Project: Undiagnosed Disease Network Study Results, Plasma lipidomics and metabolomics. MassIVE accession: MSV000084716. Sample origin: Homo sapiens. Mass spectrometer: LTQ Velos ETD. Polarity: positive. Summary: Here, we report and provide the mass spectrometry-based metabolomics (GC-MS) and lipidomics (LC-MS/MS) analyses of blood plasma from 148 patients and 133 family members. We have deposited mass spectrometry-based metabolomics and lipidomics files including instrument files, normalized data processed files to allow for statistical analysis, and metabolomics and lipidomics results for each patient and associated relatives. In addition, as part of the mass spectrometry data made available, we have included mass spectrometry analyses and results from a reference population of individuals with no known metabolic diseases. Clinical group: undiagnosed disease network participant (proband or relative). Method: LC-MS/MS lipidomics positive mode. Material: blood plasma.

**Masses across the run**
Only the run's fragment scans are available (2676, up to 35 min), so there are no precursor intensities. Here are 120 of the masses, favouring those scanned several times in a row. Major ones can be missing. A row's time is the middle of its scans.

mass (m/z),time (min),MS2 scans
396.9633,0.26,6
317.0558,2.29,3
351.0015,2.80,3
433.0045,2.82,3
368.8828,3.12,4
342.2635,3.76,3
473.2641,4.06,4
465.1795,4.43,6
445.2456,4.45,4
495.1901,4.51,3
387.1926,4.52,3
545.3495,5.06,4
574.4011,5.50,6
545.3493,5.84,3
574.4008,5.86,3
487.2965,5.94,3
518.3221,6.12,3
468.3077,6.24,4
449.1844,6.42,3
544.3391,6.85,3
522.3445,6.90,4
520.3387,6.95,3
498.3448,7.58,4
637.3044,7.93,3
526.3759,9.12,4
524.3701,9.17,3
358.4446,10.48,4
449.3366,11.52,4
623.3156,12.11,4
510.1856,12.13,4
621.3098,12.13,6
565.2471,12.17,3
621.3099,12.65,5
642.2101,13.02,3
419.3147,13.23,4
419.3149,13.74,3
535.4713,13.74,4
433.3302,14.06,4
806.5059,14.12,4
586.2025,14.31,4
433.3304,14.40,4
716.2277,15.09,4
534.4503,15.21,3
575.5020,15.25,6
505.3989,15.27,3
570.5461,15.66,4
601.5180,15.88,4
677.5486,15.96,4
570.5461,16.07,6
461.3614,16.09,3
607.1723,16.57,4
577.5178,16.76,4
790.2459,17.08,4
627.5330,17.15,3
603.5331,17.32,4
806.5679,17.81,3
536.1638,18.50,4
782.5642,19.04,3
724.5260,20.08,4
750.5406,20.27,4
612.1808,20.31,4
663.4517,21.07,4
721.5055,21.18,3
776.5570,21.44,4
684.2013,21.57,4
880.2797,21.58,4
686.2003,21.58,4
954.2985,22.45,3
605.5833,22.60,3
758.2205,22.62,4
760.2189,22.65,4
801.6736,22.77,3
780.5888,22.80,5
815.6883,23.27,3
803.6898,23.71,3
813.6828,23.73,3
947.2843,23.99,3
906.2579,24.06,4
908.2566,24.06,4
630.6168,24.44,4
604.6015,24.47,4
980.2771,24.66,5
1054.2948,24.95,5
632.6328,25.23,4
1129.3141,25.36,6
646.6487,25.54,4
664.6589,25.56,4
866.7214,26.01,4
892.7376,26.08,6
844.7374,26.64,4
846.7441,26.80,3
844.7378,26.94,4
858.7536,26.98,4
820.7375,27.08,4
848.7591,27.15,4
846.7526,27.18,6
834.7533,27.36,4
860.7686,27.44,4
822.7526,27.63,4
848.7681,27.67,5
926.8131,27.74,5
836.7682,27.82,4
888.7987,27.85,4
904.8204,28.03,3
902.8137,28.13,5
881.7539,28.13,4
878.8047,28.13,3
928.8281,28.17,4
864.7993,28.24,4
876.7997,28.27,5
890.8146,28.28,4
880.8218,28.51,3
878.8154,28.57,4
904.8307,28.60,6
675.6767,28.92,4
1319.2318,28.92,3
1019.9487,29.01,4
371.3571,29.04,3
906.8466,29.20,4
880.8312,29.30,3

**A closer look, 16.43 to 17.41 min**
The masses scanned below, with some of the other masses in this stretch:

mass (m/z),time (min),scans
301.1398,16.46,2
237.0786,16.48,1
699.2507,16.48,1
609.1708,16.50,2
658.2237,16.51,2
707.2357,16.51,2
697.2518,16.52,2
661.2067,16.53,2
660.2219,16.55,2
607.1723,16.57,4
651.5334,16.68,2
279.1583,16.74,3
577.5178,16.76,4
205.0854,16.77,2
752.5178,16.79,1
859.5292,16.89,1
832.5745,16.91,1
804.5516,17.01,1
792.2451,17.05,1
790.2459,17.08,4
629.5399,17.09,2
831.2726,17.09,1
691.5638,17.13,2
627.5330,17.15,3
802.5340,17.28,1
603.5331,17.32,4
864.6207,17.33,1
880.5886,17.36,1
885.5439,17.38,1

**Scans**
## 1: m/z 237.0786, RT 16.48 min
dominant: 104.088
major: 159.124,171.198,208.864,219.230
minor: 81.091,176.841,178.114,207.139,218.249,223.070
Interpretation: Tentative composition C12H14ClN2O+. This scan alone may not settle the call. Some main peaks are unassigned, so the spectrum may be mixed.

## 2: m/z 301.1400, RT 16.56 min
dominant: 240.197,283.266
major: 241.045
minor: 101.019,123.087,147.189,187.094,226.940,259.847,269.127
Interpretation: Tentative composition C16H22NaO4+. This scan alone may not settle the call. Some main peaks are unassigned, so the spectrum may be mixed.

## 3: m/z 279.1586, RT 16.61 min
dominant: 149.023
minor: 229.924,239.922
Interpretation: Likely formula C16H22O4 ([M+H]+, ion C16H23O4+). Class: Benzene and substituted derivatives.

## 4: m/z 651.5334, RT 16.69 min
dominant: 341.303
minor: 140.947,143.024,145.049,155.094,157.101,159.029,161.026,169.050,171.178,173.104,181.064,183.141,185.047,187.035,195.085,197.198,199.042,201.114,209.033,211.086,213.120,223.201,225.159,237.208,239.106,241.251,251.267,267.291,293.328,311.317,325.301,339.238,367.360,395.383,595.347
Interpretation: The ion is C43H71O4+. This scan alone may not settle the call.

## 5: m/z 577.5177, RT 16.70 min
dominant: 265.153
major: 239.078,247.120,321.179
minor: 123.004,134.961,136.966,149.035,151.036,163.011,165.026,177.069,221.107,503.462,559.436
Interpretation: The ion is C37H69O4+. This scan alone may not settle the call. Some main peaks are unassigned, so the spectrum may be mixed.

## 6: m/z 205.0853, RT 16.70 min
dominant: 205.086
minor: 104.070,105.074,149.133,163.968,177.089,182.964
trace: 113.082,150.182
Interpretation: Tentative composition C12H13O3+. This scan alone may not settle the call.

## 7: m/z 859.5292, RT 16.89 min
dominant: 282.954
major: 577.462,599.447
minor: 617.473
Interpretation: Tentative composition C43H81NaO13P+. This scan alone may not settle the call.

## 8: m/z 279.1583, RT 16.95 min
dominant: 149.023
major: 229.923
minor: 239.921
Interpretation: Likely formula C16H22O4 ([M+H]+, ion C16H23O4+). Class: Benzene and substituted derivatives.

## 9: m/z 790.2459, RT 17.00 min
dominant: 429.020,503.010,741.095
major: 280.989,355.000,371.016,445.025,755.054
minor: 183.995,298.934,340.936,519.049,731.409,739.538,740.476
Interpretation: Reads as siloxane background ion. This scan alone may not settle the call.

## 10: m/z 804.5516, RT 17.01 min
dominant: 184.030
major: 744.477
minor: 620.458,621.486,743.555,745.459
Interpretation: Tentative composition C46H79NO8P+. This scan alone may not settle the call.

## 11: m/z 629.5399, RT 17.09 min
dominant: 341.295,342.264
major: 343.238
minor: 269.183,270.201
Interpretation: Tentative composition C41H71O4+. The selected precursor is its M+2 isotope peak.

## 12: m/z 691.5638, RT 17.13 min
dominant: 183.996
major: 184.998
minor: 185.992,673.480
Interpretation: Reads as inorganic or metal-containing ion. This scan alone may not settle the call.

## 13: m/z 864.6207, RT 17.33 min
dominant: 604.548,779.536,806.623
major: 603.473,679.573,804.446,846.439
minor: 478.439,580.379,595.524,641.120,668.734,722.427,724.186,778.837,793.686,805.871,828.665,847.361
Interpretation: Tentative composition C46H90NO11S+. This scan alone may not settle the call.

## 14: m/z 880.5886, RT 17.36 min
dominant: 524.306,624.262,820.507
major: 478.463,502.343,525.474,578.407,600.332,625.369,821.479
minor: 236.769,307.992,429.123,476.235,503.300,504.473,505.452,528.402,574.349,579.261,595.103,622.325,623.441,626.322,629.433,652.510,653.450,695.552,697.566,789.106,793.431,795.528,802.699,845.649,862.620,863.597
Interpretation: Tentative composition C45H87NO13P+. This scan alone may not settle the call.

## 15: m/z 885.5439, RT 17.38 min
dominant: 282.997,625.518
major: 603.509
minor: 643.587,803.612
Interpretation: Tentative composition C45H83NaO13P+. This scan alone may not settle the call.

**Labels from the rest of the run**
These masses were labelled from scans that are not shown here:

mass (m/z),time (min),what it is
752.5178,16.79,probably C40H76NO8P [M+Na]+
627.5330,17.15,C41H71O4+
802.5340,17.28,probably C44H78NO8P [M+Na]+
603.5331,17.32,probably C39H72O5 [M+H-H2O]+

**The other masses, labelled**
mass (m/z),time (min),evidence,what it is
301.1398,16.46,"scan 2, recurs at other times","tentatively C16H22NaO4+ (the spectrum may be mixed) (perhaps background, or a peak's tail)"
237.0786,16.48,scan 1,tentatively C12H14ClN2O+ (the spectrum may be mixed)
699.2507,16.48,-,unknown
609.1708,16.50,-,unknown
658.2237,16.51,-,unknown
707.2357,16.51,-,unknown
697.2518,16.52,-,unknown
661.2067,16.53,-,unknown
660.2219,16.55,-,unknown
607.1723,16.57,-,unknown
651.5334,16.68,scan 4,probably C43H71O4+
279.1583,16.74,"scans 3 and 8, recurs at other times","probably C16H22O4 [M+H]+ (perhaps background, or a peak's tail)"
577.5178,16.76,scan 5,probably C37H69O4+ (the spectrum may be mixed)
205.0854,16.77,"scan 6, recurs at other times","tentatively C12H13O3+ (perhaps background, or a peak's tail)"
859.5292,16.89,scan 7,tentatively C43H81NaO13P+
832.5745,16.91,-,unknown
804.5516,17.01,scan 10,tentatively C46H79NO8P+
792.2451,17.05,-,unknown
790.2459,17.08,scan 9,probably a siloxane background ion
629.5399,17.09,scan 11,perhaps an isotope peak of C41H71O4+
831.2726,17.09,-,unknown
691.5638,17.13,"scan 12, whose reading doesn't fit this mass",unknown
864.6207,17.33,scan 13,tentatively C46H90NO11S+
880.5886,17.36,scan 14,tentatively C45H87NO13P+
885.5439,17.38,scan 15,tentatively C45H83NaO13P+